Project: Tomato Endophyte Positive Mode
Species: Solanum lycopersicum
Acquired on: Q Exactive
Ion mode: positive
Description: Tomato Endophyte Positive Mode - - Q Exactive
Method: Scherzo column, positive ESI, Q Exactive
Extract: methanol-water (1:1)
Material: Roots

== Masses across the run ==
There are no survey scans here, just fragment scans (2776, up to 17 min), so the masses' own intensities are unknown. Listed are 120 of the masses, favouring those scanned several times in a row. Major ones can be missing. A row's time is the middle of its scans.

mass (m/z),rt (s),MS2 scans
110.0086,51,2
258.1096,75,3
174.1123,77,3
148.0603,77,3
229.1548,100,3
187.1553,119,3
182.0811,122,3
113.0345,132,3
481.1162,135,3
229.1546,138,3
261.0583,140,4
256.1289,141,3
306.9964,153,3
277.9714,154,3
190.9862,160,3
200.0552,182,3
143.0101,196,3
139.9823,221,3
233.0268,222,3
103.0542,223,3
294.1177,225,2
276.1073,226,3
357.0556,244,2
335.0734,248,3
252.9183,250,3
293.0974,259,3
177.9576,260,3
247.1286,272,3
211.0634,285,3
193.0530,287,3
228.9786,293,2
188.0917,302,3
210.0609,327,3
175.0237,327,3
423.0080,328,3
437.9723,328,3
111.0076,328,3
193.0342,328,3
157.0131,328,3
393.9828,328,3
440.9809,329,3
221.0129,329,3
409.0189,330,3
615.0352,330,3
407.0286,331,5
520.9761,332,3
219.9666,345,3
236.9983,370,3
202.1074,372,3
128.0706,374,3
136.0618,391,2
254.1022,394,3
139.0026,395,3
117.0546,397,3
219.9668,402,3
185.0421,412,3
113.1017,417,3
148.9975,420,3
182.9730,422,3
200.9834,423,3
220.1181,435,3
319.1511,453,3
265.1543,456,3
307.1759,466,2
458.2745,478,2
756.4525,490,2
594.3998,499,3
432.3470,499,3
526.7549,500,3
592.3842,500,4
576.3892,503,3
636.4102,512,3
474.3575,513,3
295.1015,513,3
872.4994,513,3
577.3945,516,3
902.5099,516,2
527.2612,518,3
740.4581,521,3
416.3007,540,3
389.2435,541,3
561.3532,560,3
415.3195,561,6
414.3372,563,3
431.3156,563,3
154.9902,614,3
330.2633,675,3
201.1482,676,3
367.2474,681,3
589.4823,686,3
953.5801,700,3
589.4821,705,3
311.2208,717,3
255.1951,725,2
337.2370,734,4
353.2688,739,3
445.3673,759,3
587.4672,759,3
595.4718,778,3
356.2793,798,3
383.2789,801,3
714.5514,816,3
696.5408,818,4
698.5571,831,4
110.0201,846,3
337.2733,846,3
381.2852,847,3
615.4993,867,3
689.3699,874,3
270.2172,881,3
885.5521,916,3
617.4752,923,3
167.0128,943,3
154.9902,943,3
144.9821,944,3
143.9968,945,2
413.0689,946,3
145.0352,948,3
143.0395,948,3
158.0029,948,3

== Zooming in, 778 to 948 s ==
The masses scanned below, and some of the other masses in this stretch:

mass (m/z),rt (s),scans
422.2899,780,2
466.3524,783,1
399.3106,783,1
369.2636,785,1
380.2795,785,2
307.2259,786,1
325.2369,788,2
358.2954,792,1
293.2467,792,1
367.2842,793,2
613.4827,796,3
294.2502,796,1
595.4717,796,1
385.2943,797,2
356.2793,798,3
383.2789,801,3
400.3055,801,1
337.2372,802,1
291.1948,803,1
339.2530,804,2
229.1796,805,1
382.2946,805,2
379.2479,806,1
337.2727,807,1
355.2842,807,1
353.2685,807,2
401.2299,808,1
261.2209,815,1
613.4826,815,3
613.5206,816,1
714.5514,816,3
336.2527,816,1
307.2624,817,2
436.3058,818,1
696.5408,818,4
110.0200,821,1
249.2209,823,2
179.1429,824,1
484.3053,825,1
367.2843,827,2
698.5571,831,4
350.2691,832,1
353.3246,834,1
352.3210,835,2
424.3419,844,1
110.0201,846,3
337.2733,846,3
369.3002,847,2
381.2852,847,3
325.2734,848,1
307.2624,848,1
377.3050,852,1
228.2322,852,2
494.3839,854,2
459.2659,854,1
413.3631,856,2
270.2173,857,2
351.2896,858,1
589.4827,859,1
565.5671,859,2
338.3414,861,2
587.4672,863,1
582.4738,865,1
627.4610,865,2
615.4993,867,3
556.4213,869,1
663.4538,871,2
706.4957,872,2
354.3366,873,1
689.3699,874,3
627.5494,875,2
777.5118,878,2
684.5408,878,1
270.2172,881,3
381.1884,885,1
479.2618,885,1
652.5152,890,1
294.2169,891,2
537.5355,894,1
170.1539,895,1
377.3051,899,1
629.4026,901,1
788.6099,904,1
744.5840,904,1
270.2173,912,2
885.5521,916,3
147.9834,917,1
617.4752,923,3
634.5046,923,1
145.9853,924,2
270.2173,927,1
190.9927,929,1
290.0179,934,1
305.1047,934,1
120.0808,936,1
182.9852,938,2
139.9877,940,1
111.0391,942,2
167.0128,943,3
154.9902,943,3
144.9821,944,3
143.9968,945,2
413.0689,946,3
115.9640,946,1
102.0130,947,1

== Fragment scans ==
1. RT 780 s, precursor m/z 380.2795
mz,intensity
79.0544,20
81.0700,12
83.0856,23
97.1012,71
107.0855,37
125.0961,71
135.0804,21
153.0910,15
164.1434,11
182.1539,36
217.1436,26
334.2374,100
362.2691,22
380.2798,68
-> Likely formula C22H37NO4 ([M+H]+, ion C22H38NO4+). Likely class: Fatty Acyls.
Assigned peaks:
  380.2798 = precursor
  362.2691 = C22H36NO3+
  334.2374 = C20H32NO3+
  217.1436 = C11H21O4+
  182.1539 = C11H20NO+
  164.1434 = C11H18N+
  153.0910 = C9H13O2+
  135.0804 = C9H11O+
  125.0961 = C8H13O+
  107.0855 = C8H11+
  97.1012 = C7H13+
  83.0856 = C6H11+
  81.0700 = C6H9+
  79.0544 = C6H7+

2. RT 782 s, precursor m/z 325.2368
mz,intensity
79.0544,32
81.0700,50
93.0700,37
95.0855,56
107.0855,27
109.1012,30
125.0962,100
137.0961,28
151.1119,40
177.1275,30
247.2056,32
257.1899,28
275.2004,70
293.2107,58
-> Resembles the [M+H-H2O]+ spectrum of FA 18:2;O3 (m/z 311.2217); the precursor differs by +CH2. That gives C19H33O4+. Treat the relationship as a lead only.
Assigned peaks:
  293.2107 = C18H29O3+
  275.2004 = C18H27O2+
  257.1899 = C18H25O+
  177.1275 = C12H17O+
  151.1119 = C10H15O+
  137.0961 = C9H13O+
  125.0962 = C8H13O+
  109.1012 = C8H13+
  107.0855 = C8H11+
  95.0855 = C7H11+
  93.0700 = C7H9+
  81.0700 = C6H9+
  79.0544 = C6H7+

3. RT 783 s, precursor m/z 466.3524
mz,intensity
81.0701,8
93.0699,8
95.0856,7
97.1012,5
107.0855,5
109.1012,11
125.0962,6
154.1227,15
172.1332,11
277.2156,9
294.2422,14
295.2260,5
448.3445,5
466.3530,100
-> Tentative composition C27H48NO5+.
Assigned peaks:
  466.3530 = precursor
  295.2260 = C18H31O3+
  294.2422 = C18H32NO2+
  277.2156 = C18H29O2+
  172.1332 = C9H18NO2+
  154.1227 = C9H16NO+
  125.0962 = C8H13O+
  109.1012 = C8H13+
  107.0855 = C8H11+
  97.1012 = C7H13+
  95.0856 = C7H11+
  93.0699 = C7H9+
  81.0701 = C6H9+

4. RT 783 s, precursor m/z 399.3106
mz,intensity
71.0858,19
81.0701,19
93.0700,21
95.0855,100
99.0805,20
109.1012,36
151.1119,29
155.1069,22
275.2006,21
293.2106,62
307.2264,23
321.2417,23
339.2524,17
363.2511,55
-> Tentative composition C23H43O5+.
Assigned peaks:
  339.2524 = C20H35O4+
  321.2417 = C20H33O3+
  155.1069 = C9H15O2+
  151.1119 = C10H15O+
  109.1012 = C8H13+
  99.0805 = C6H11O+
  95.0855 = C7H11+
  93.0700 = C7H9+
  81.0701 = C6H9+
  71.0858 = C5H11+

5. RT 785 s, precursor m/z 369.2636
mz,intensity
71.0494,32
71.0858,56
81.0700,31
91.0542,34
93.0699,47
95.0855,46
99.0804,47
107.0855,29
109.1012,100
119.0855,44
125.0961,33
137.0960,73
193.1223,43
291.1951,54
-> Composition C21H37O5+; not identified further.
Assigned peaks:
  291.1951 = C18H27O3+
  193.1223 = C12H17O2+
  137.0960 = C9H13O+
  125.0961 = C8H13O+
  119.0855 = C9H11+
  109.1012 = C8H13+
  107.0855 = C8H11+
  99.0804 = C6H11O+
  95.0855 = C7H11+
  93.0699 = C7H9+
  91.0542 = C7H7+
  81.0700 = C6H9+
  71.0858 = C5H11+
  71.0494 = C4H7O+

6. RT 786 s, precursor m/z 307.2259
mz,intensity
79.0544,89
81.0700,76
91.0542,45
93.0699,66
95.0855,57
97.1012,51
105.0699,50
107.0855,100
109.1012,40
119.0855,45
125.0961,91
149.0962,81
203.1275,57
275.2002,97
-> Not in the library, but it fragments like FA 18:4;O offset by +14.0157 = +CH2. Formula C19H30O3, [M+H]+. Most simply one more CH2 (methylated form or homolog), position undetermined. The scaffold is a hypothesis.
Assigned peaks:
  275.2002 = C18H27O2+
  149.0962 = C10H13O+
  125.0961 = C8H13O+
  119.0855 = C9H11+
  109.1012 = C8H13+
  107.0855 = C8H11+
  105.0699 = C8H9+
  97.1012 = C7H13+
  95.0855 = C7H11+
  93.0699 = C7H9+
  91.0542 = C7H7+
  81.0700 = C6H9+
  79.0544 = C6H7+

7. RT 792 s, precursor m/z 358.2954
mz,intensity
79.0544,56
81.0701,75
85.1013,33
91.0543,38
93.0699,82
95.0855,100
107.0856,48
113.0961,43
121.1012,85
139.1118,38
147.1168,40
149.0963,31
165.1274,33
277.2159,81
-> Likely formula C20H36O4 ([M+NH4]+, ion C20H40NO4+).
Assigned peaks:
  277.2159 = C18H29O2+
  165.1274 = C11H17O+
  149.0963 = C10H13O+
  147.1168 = C11H15+
  139.1118 = C9H15O+
  121.1012 = C9H13+
  113.0961 = C7H13O+
  107.0856 = C8H11+
  95.0855 = C7H11+
  93.0699 = C7H9+
  91.0543 = C7H7+
  85.1013 = C6H13+
  81.0701 = C6H9+
  79.0544 = C6H7+

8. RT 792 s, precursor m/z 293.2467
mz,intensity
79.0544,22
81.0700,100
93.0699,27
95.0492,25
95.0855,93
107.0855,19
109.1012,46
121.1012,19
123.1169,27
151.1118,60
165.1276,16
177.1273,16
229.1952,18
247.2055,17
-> Composition C19H33O2+; not identified further.
Assigned peaks:
  247.2055 = C17H27O+
  229.1952 = C17H25+
  177.1273 = C12H17O+
  165.1276 = C11H17O+
  151.1118 = C10H15O+
  123.1169 = C9H15+
  121.1012 = C9H13+
  109.1012 = C8H13+
  107.0855 = C8H11+
  95.0855 = C7H11+
  95.0492 = C6H7O+
  93.0699 = C7H9+
  81.0700 = C6H9+
  79.0544 = C6H7+

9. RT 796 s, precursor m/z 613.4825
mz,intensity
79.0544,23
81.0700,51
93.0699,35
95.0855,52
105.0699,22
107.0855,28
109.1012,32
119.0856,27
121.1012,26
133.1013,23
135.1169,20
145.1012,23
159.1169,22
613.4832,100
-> Composition C39H65O5+; not identified further. Likely class: Glycerolipids.
Assigned peaks:
  613.4832 = precursor
  159.1169 = C12H15+
  145.1012 = C11H13+
  135.1169 = C10H15+
  133.1013 = C10H13+
  121.1012 = C9H13+
  119.0856 = C9H11+
  109.1012 = C8H13+
  107.0855 = C8H11+
  105.0699 = C8H9+
  95.0855 = C7H11+
  93.0699 = C7H9+
  81.0700 = C6H9+
  79.0544 = C6H7+

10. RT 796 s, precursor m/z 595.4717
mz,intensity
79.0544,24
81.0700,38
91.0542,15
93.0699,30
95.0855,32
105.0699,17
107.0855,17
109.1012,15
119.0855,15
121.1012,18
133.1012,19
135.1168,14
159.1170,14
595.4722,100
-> Composition C39H63O4+; not identified further. Likely class: Glycerolipids.
Assigned peaks:
  595.4722 = precursor
  159.1170 = C12H15+
  135.1168 = C10H15+
  133.1012 = C10H13+
  121.1012 = C9H13+
  119.0855 = C9H11+
  109.1012 = C8H13+
  107.0855 = C8H11+
  105.0699 = C8H9+
  95.0855 = C7H11+
  93.0699 = C7H9+
  91.0542 = C7H7+
  81.0700 = C6H9+
  79.0544 = C6H7+

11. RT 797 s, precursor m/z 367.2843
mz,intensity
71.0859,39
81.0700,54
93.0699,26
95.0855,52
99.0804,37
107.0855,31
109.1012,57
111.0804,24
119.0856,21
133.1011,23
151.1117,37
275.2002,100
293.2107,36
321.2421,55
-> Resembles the [M+H-H2O]+ spectrum of FA 18:2;O3 (m/z 311.2217); the precursor differs by +C4H8. Ion formula C22H39O4+. The formula is firmer than the structure.
Assigned peaks:
  293.2107 = C18H29O3+
  151.1117 = C10H15O+
  133.1011 = C10H13+
  119.0856 = C9H11+
  111.0804 = C7H11O+
  109.1012 = C8H13+
  107.0855 = C8H11+
  95.0855 = C7H11+
  93.0699 = C7H9+
  81.0700 = C6H9+

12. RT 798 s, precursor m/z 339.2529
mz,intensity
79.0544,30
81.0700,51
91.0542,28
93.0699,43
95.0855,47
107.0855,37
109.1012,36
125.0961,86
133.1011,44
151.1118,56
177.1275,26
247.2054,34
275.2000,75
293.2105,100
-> Likely formula C20H34O4 ([M+H]+, ion C20H35O4+).
Assigned peaks:
  293.2105 = C18H29O3+
  275.2000 = C18H27O2+
  247.2054 = C17H27O+
  177.1275 = C12H17O+
  151.1118 = C10H15O+
  133.1011 = C10H13+
  125.0961 = C8H13O+
  109.1012 = C8H13+
  107.0855 = C8H11+
  95.0855 = C7H11+
  93.0699 = C7H9+
  91.0542 = C7H7+
  81.0700 = C6H9+
  79.0544 = C6H7+

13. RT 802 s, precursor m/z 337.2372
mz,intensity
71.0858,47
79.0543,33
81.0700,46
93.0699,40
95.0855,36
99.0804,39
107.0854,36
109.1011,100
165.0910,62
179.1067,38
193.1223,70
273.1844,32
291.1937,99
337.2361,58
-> Composition C20H33O4+; not identified further.
Assigned peaks:
  337.2361 = precursor
  273.1844 = C18H25O2+
  193.1223 = C12H17O2+
  179.1067 = C11H15O2+
  165.0910 = C10H13O2+
  109.1011 = C8H13+
  107.0854 = C8H11+
  99.0804 = C6H11O+
  95.0855 = C7H11+
  93.0699 = C7H9+
  81.0700 = C6H9+
  79.0543 = C6H7+
  71.0858 = C5H11+

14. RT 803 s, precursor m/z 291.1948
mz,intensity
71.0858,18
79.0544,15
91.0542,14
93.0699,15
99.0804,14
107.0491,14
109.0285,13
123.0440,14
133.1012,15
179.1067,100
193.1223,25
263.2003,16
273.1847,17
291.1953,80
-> Composition C18H27O3+; not identified further. May be an in-source fragment.
Assigned peaks:
  291.1953 = precursor
  273.1847 = C18H25O2+
  263.2003 = C17H27O2+
  193.1223 = C12H17O2+
  179.1067 = C11H15O2+
  133.1012 = C10H13+
  123.0440 = C7H7O2+
  109.0285 = C6H5O2+
  107.0491 = C7H7O+
  99.0804 = C6H11O+
  93.0699 = C7H9+
  91.0542 = C7H7+
  79.0544 = C6H7+
  71.0858 = C5H11+

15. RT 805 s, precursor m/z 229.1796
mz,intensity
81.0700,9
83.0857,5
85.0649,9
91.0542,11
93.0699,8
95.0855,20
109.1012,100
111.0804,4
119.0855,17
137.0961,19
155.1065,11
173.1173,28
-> Likely formula C13H24O3 ([M+H]+, ion C13H25O3+). Likely class: Fatty Acyls.
Chance of each structure for C13H24O3 [M+H]+:
  butyl 9-oxononanoate, CCCCOC(=O)CCCCCCCC=O: 0.15
  butyl 8-oxononanoate, CCCCOC(=O)CCCCCCC(C)=O: 0.05
  none of these: 0.80
Assigned peaks:
  173.1173 = C9H17O3+
  155.1065 = C9H15O2+
  119.0855 = C9H11+
  111.0804 = C7H11O+
  109.1012 = C8H13+
  95.0855 = C7H11+
  93.0699 = C7H9+
  91.0542 = C7H7+
  85.0649 = C5H9O+
  83.0857 = C6H11+
  81.0700 = C6H9+

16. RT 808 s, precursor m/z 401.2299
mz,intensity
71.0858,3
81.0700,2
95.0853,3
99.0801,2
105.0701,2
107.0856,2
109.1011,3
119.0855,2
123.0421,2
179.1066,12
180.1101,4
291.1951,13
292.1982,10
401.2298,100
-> Tentative composition C22H34NaO5+.
Chance of each structure for C22H34O5 [M+Na]+:
  1,9-dideoxyforskolin, C=CC1(C)CC(=O)C2C3(C)CCCC(C)(C)C3C(O)C(OC(C)=O)C2(C)O1: 0.10
  none of these: 0.90
Assigned peaks:
  401.2298 = precursor
  291.1951 = C18H27O3+
  179.1066 = C11H15O2+
  123.0421 = C5H8NaO2+
  119.0855 = C9H11+
  109.1011 = C8H13+
  107.0856 = C8H11+
  105.0701 = C8H9+
  99.0801 = C6H11O+
  95.0853 = C7H11+
  81.0700 = C6H9+
  71.0858 = C5H11+

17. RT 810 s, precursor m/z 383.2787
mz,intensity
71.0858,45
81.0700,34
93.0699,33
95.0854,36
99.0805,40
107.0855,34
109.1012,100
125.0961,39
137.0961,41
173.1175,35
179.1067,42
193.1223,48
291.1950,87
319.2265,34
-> Composition C22H39O5+; not identified further. Likely class: Fatty Acyls.
Assigned peaks:
  319.2265 = C20H31O3+
  193.1223 = C12H17O2+
  179.1067 = C11H15O2+
  173.1175 = C9H17O3+
  137.0961 = C9H13O+
  125.0961 = C8H13O+
  109.1012 = C8H13+
  107.0855 = C8H11+
  99.0805 = C6H11O+
  95.0854 = C7H11+
  93.0699 = C7H9+
  81.0700 = C6H9+
  71.0858 = C5H11+

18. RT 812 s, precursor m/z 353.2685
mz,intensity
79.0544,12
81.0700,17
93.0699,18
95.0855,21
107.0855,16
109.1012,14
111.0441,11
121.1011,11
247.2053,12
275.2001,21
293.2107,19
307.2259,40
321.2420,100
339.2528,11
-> Likely formula C21H36O4 ([M+H]+, ion C21H37O4+).
Assigned peaks:
  339.2528 = C20H35O4+
  321.2420 = C20H33O3+
  307.2259 = C19H31O3+
  293.2107 = C18H29O3+
  275.2001 = C18H27O2+
  247.2053 = C17H27O+
  121.1011 = C9H13+
  111.0441 = C6H7O2+
  109.1012 = C8H13+
  107.0855 = C8H11+
  95.0855 = C7H11+
  93.0699 = C7H9+
  81.0700 = C6H9+
  79.0544 = C6H7+

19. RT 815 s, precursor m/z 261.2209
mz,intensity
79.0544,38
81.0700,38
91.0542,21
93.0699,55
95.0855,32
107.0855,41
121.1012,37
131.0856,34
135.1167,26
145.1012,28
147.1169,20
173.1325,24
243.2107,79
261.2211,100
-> Composition C18H29O+; not identified further. Likely class: Fatty Acyls.
Assigned peaks:
  261.2211 = precursor
  243.2107 = C18H27+
  173.1325 = C13H17+
  147.1169 = C11H15+
  145.1012 = C11H13+
  135.1167 = C10H15+
  131.0856 = C10H11+
  121.1012 = C9H13+
  107.0855 = C8H11+
  95.0855 = C7H11+
  93.0699 = C7H9+
  91.0542 = C7H7+
  81.0700 = C6H9+
  79.0544 = C6H7+

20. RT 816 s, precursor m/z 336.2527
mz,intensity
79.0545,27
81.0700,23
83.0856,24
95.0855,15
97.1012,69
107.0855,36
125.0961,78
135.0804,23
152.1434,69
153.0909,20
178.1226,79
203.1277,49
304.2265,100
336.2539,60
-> Likely formula C20H33NO3 ([M+H]+, ion C20H34NO3+).
Assigned peaks:
  336.2539 = precursor
  304.2265 = C19H30NO2+
  178.1226 = C11H16NO+
  153.0909 = C9H13O2+
  152.1434 = C10H18N+
  135.0804 = C9H11O+
  125.0961 = C8H13O+
  107.0855 = C8H11+
  97.1012 = C7H13+
  95.0855 = C7H11+
  83.0856 = C6H11+
  81.0700 = C6H9+
  79.0545 = C6H7+

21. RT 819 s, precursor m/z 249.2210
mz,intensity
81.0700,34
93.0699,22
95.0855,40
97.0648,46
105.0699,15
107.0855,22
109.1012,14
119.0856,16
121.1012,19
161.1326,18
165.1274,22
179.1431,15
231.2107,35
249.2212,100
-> Composition C17H29O+; not identified further.
Assigned peaks:
  249.2212 = precursor
  231.2107 = C17H27+
  179.1431 = C12H19O+
  165.1274 = C11H17O+
  161.1326 = C12H17+
  121.1012 = C9H13+
  119.0856 = C9H11+
  109.1012 = C8H13+
  107.0855 = C8H11+
  105.0699 = C8H9+
  97.0648 = C6H9O+
  95.0855 = C7H11+
  93.0699 = C7H9+
  81.0700 = C6H9+

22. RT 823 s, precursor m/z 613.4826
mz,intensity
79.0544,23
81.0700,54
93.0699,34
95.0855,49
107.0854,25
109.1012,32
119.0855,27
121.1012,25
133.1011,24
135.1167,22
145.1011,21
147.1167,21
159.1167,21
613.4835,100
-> Likely formula C39H64O5 ([M+H]+, ion C39H65O5+). Likely class: Glycerolipids.
Assigned peaks:
  613.4835 = precursor
  159.1167 = C12H15+
  147.1167 = C11H15+
  145.1011 = C11H13+
  135.1167 = C10H15+
  133.1011 = C10H13+
  121.1012 = C9H13+
  119.0855 = C9H11+
  109.1012 = C8H13+
  107.0854 = C8H11+
  95.0855 = C7H11+
  93.0699 = C7H9+
  81.0700 = C6H9+
  79.0544 = C6H7+

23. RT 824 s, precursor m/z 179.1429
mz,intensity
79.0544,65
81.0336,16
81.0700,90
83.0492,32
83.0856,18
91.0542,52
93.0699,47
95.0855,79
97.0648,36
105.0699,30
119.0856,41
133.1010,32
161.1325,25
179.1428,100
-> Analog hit: Perillaldehyde | C=C(C)C1CC=C(C=O)CC1 | [M+H]+ | delta +28.0313 | +C2H4. Ion C12H19O+, neutral C12H18O. The scaffold is a hypothesis.
Assigned peaks:
  179.1428 = precursor
  161.1325 = C12H17+
  133.1010 = C10H13+
  119.0856 = C9H11+
  105.0699 = C8H9+
  97.0648 = C6H9O+
  95.0855 = C7H11+
  93.0699 = C7H9+
  91.0542 = C7H7+
  83.0856 = C6H11+
  83.0492 = C5H7O+
  81.0700 = C6H9+
  81.0336 = C5H5O+
  79.0544 = C6H7+

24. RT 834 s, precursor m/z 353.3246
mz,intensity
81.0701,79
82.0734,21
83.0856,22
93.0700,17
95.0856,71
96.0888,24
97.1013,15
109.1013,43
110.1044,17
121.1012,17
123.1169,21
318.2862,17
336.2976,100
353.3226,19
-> Composition C22H42NO2+; not identified further. The selected precursor is its M+1 isotope peak.

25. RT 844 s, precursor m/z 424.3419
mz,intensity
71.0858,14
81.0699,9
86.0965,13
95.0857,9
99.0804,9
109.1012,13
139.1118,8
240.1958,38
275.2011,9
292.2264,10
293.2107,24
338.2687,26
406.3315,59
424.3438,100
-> Composition C25H46NO4+; not identified further.
Assigned peaks:
  424.3438 = precursor
  406.3315 = C25H44NO3+
  338.2687 = C20H36NO3+
  293.2107 = C18H29O3+
  292.2264 = C18H30NO2+
  240.1958 = C14H26NO2+
  139.1118 = C9H15O+
  109.1012 = C8H13+
  99.0804 = C6H11O+
  95.0857 = C7H11+
  86.0965 = C5H12N+
  81.0699 = C6H9+
  71.0858 = C5H11+

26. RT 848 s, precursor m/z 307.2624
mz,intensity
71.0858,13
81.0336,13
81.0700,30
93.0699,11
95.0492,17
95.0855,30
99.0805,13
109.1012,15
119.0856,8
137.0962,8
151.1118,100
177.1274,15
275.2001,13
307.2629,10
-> Composition C20H35O2+; not identified further.
Assigned peaks:
  307.2629 = precursor
  177.1274 = C12H17O+
  151.1118 = C10H15O+
  137.0962 = C9H13O+
  119.0856 = C9H11+
  109.1012 = C8H13+
  99.0805 = C6H11O+
  95.0855 = C7H11+
  95.0492 = C6H7O+
  93.0699 = C7H9+
  81.0700 = C6H9+
  81.0336 = C5H5O+
  71.0858 = C5H11+

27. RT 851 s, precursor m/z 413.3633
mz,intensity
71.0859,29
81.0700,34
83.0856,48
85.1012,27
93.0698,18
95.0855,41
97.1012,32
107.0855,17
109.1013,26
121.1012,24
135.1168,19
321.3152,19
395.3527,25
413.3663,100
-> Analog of MG 18:1; mass difference +56.0626, +C4H8. Likely C25H48O4, observed as [M+H]+. Likely change: C4H8 more (longer chain). The formula is firmer than the structure.
Assigned peaks:
  413.3663 = precursor
  395.3527 = C25H47O3+
  321.3152 = C22H41O+
  135.1168 = C10H15+
  121.1012 = C9H13+
  109.1013 = C8H13+
  107.0855 = C8H11+
  97.1012 = C7H13+
  95.0855 = C7H11+
  93.0698 = C7H9+
  85.1012 = C6H13+
  83.0856 = C6H11+
  81.0700 = C6H9+
  71.0859 = C5H11+

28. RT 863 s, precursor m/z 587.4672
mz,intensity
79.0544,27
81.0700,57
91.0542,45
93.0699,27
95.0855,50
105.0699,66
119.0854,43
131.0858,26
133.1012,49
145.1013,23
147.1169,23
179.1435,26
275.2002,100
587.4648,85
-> Composition C37H63O5+; not identified further.
Assigned peaks:
  587.4648 = precursor
  275.2002 = C18H27O2+
  179.1435 = C12H19O+
  147.1169 = C11H15+
  145.1013 = C11H13+
  133.1012 = C10H13+
  131.0858 = C10H11+
  119.0854 = C9H11+
  105.0699 = C8H9+
  95.0855 = C7H11+
  93.0699 = C7H9+
  91.0542 = C7H7+
  81.0700 = C6H9+
  79.0544 = C6H7+

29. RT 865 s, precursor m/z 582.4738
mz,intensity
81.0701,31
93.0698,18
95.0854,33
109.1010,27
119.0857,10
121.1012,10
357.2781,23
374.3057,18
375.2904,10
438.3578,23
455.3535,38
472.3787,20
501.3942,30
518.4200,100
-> Low-mass fragments fit 121.1012 C9H13+, 119.0857 C9H11+, 109.1010 C8H13+, 95.0854 C7H11+, 93.0698 C7H9+, 81.0701 C6H9+.

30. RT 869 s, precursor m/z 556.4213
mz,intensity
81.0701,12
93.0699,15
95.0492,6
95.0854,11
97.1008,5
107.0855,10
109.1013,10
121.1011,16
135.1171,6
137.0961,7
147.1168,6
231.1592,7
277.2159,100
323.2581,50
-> Tentative composition C31H58NO7+.
Assigned peaks:
  323.2581 = C20H35O3+
  277.2159 = C18H29O2+
  231.1592 = C12H23O4+
  147.1168 = C11H15+
  137.0961 = C9H13O+
  135.1171 = C10H15+
  121.1011 = C9H13+
  109.1013 = C8H13+
  107.0855 = C8H11+
  97.1008 = C7H13+
  95.0854 = C7H11+
  95.0492 = C6H7O+
  93.0699 = C7H9+
  81.0701 = C6H9+

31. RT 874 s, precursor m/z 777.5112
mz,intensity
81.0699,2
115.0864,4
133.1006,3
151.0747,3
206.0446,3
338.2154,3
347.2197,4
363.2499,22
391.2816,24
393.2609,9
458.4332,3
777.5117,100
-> Low-mass fragments fit 133.1006 C10H13+, 115.0864 C5H11N2O+, 81.0699 C6H9+.

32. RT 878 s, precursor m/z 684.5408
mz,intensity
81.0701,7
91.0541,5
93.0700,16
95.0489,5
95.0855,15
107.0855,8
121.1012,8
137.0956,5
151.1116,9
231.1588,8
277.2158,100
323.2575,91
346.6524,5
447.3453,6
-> Tentative composition C39H74NO8+.
Chance of each structure for C39H70O8 [M+NH4]+:
  Uvaribonin, CCCCCCCCCCCCC(O)C1CCC(C(CC(O)CCCCCCCCCC(O)CCC2=CC(C)OC2=O)OC(C)=O)O1: 0.22
  Plagioneurin a, CCCCCCCCCCCCC(O)C1CCC(C(O)CC(CCCCC(O)CCCCCCCC2=CC(C)OC2=O)OC(C)=O)O1: 0.09
  none of these: 0.69
Assigned peaks:
  323.2575 = C20H35O3+
  277.2158 = C18H29O2+
  231.1588 = C12H23O4+
  151.1116 = C10H15O+
  137.0956 = C9H13O+
  121.1012 = C9H13+
  107.0855 = C8H11+
  95.0855 = C7H11+
  95.0489 = C6H7O+
  93.0700 = C7H9+
  91.0541 = C7H7+
  81.0701 = C6H9+

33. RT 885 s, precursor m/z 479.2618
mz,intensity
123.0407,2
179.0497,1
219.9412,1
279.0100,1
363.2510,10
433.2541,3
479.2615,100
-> Tentative composition C24H40NaO8+.
Assigned peaks:
  479.2615 = precursor
  363.2510 = C20H36NaO4+
  179.0497 = C13H7O+
  123.0407 = C5H8NaO2+

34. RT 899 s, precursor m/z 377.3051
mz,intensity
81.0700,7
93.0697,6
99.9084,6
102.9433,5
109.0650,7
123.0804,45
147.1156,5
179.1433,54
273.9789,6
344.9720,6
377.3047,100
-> Likely formula C24H40O3 ([M+H]+, ion C24H41O3+).
Chance of each structure for C24H40O3 [M+H]+:
  CCCCCc1oc(C=CCCCCCCCCCCC(=O)O)c(C)c1C (in silico): 0.14
  none of these: 0.86
Assigned peaks:
  377.3047 = precursor
  179.1433 = C12H19O+
  123.0804 = C8H11O+
  109.0650 = C7H9O+
  93.0697 = C7H9+
  81.0700 = C6H9+

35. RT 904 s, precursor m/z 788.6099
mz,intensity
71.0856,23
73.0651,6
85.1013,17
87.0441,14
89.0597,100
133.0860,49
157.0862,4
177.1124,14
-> Likely formula C40H82O13 ([M+NH4]+, ion C40H86NO13+). Likely class: Organooxygen compounds.
Chance of each structure for C40H82O13 [M+NH4]+:
  CCCCCCCCCCCCCCCCOCCOCCOCCOCCOCCOCCOCCOCCOCCOCCOCCOCCO: 0.48
  CCCCCCCCCCCCC(CC)COCCOCCOCCOCCOCCOCCOCCOCCOCCOCCOCCOCCO: 0.03
  none of these: 0.49
Assigned peaks:
  177.1124 = C8H17O4+
  157.0862 = C8H13O3+
  133.0860 = C6H13O3+
  89.0597 = C4H9O2+
  87.0441 = C4H7O2+
  85.1013 = C6H13+
  73.0651 = C4H9O+
  71.0856 = C5H11+

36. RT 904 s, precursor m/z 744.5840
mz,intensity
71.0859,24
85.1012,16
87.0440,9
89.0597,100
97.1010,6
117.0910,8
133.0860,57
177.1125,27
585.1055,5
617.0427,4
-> [M+NH4]+ of C38H78O12; a weak lead is CCCCCCCCCCCCCCCCOCCOCCOCCOCCOCCOCCOCCOCCOCCOCCOCCO or something close to it. Likely class: Organooxygen compounds.
Assigned peaks:
  177.1125 = C8H17O4+
  133.0860 = C6H13O3+
  117.0910 = C6H13O2+
  97.1010 = C7H13+
  89.0597 = C4H9O2+
  87.0440 = C4H7O2+
  85.1012 = C6H13+
  71.0859 = C5H11+

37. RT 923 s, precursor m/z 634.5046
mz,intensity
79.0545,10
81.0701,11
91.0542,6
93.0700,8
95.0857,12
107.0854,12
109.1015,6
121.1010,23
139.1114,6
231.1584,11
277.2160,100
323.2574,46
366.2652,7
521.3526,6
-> Ranked ion formulas (unconfirmed): C38H68NO6+, score 0.77. The first would be C38H64O6 as [M+NH4]+. Under C38H68NO6+: fragment formulas: 366.2652 C21H36NO4+, 323.2574 C20H35O3+, 277.2160 C18H29O2+, 231.1584 C12H23O4+, 139.1114 C9H15O+, 121.1010 C9H13+, 109.1015 C8H13+, 107.0854 C8H11+, 95.0857 C7H11+, 93.0700 C7H9+, 91.0542 C7H7+, 81.0701 C6H9+, 79.0545 C6H7+.

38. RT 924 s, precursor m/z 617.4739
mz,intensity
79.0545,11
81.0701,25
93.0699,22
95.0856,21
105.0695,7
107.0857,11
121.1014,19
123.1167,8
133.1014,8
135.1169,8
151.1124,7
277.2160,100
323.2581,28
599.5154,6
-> Low-mass fragments fit 151.1124 C10H15O+, 135.1169 C10H15+, 133.1014 C10H13+, 123.1167 C9H15+, 121.1014 C9H13+, 107.0857 C8H11+, 105.0695 C8H9+, 95.0856 C7H11+, 93.0699 C7H9+, 81.0701 C6H9+, 79.0545 C6H7+. Ranked ion formulas (unconfirmed): C33H65N2O8+, score 0.17.

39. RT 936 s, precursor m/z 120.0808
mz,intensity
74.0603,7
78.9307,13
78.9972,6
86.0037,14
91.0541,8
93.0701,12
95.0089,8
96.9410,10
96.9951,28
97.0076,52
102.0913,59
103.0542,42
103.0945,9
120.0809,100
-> Tentative composition C8H10N+. May be an in-source fragment.

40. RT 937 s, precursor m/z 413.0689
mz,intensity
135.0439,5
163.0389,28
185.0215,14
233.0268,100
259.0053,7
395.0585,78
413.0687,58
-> Tentative composition C15H18NaO12+. This ion alone may not settle the call.
Assigned peaks:
  413.0687 = precursor
  395.0585 = C15H16NaO11+
  259.0053 = C7H8NaO9+
  233.0268 = C6H10NaO8+
  185.0215 = C9H6NaO3+
  163.0389 = C9H7O3+
  135.0439 = C8H7O2+

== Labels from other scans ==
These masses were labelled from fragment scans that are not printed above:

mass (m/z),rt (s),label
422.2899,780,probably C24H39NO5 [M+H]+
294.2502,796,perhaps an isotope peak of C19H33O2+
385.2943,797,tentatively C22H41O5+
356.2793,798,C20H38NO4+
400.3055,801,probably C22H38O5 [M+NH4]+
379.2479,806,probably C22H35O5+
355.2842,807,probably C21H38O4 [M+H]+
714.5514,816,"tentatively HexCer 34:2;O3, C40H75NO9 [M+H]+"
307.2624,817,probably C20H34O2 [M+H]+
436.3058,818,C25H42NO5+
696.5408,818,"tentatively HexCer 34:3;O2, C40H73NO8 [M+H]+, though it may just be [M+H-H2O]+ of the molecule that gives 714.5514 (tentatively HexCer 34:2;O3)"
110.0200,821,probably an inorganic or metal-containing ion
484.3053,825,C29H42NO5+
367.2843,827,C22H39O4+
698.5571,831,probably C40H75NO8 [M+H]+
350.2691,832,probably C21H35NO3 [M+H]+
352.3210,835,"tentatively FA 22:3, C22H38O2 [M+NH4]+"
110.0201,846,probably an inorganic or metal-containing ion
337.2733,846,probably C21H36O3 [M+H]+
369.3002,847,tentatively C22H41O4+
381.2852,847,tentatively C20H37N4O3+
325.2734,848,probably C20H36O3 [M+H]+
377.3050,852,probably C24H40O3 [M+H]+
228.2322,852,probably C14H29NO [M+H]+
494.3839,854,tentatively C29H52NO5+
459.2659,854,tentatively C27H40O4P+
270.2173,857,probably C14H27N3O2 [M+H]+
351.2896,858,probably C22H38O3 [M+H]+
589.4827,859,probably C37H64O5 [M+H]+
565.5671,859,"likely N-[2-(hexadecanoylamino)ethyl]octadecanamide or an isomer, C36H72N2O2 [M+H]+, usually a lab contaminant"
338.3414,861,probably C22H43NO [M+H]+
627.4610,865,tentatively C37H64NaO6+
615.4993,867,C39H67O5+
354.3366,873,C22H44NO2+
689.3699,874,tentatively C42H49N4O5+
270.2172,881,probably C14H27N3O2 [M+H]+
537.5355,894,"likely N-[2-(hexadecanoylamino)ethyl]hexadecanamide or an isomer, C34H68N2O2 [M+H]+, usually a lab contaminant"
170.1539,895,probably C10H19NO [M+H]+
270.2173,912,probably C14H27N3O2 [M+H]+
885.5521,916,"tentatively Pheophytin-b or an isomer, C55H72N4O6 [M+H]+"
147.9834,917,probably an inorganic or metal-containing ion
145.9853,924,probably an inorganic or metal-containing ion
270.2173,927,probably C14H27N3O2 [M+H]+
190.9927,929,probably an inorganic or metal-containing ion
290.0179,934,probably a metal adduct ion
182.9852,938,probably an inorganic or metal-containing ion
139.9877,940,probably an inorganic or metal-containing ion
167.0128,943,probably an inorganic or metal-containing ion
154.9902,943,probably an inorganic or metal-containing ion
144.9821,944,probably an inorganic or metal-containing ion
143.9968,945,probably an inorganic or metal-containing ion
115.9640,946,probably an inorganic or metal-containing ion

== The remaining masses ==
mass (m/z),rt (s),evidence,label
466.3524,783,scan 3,tentatively C27H48NO5+
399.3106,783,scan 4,tentatively C23H43O5+
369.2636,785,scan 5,C21H37O5+
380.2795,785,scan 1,probably C22H37NO4 [M+H]+
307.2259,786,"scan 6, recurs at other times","probably C19H30O3 [M+H]+ (perhaps background, or a peak's tail)"
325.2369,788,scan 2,C19H33O4+
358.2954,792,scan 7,probably C20H36O4 [M+NH4]+
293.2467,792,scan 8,C19H33O2+
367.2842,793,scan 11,C22H39O4+
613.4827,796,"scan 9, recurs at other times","C39H65O5+ (perhaps background, or a peak's tail)"
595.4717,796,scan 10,C39H63O4+
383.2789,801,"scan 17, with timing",probably [M+H]+ of the molecule that gives 400.3055 (C22H38O5)
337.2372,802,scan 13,C20H33O4+
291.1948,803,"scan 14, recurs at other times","C18H27O3+ (perhaps background, or a peak's tail)"
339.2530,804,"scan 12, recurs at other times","probably C20H34O4 [M+H]+ (perhaps background, or a peak's tail)"
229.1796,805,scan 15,probably C13H24O3 [M+H]+
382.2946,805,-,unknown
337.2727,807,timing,probably [M+H-H2O]+ of the molecule that gives 355.2842 (C21H38O4)
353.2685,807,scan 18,probably C21H36O4 [M+H]+
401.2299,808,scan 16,tentatively C22H34NaO5+
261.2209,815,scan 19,C18H29O+
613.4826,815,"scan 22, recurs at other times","probably C39H64O5 [M+H]+ (perhaps background, or a peak's tail)"
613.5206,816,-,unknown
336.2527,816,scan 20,probably C20H33NO3 [M+H]+
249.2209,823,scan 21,C17H29O+
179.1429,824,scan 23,probably C12H18O [M+H]+
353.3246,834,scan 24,perhaps an isotope peak of C22H42NO2+
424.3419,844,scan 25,C25H46NO4+
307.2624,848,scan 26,C20H35O2+
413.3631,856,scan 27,probably C25H48O4 [M+H]+
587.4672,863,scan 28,C37H63O5+
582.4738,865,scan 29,unknown
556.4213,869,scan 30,tentatively C31H58NO7+
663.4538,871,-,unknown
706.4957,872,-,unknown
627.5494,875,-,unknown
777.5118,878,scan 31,unknown
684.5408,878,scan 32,tentatively C39H74NO8+
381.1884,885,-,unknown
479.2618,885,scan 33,tentatively C24H40NaO8+
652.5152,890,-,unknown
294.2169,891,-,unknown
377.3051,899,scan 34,probably C24H40O3 [M+H]+
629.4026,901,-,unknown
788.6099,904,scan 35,probably C40H82O13 [M+NH4]+
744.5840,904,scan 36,"tentatively CCCCCCCCCCCCCCCCOCCOCCOCCOCCOCCOCCOCCOCCOCCOCCOCCO or an isomer, C38H78O12 [M+NH4]+, usually a lab contaminant"
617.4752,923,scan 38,unknown
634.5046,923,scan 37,unknown
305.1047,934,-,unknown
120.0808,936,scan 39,tentatively C8H10N+
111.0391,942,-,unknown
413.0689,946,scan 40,tentatively C15H18NaO12+
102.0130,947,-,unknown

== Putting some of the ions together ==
- At 801 s, 2 masses probably come from one molecule, C22H38O5: 400.3055 [M+NH4]+ and 383.2789 [M+H]+.
- At 807 s, 2 masses probably come from one molecule, C21H38O4: 355.2842 [M+H]+ and 337.2727 [M+H-H2O]+.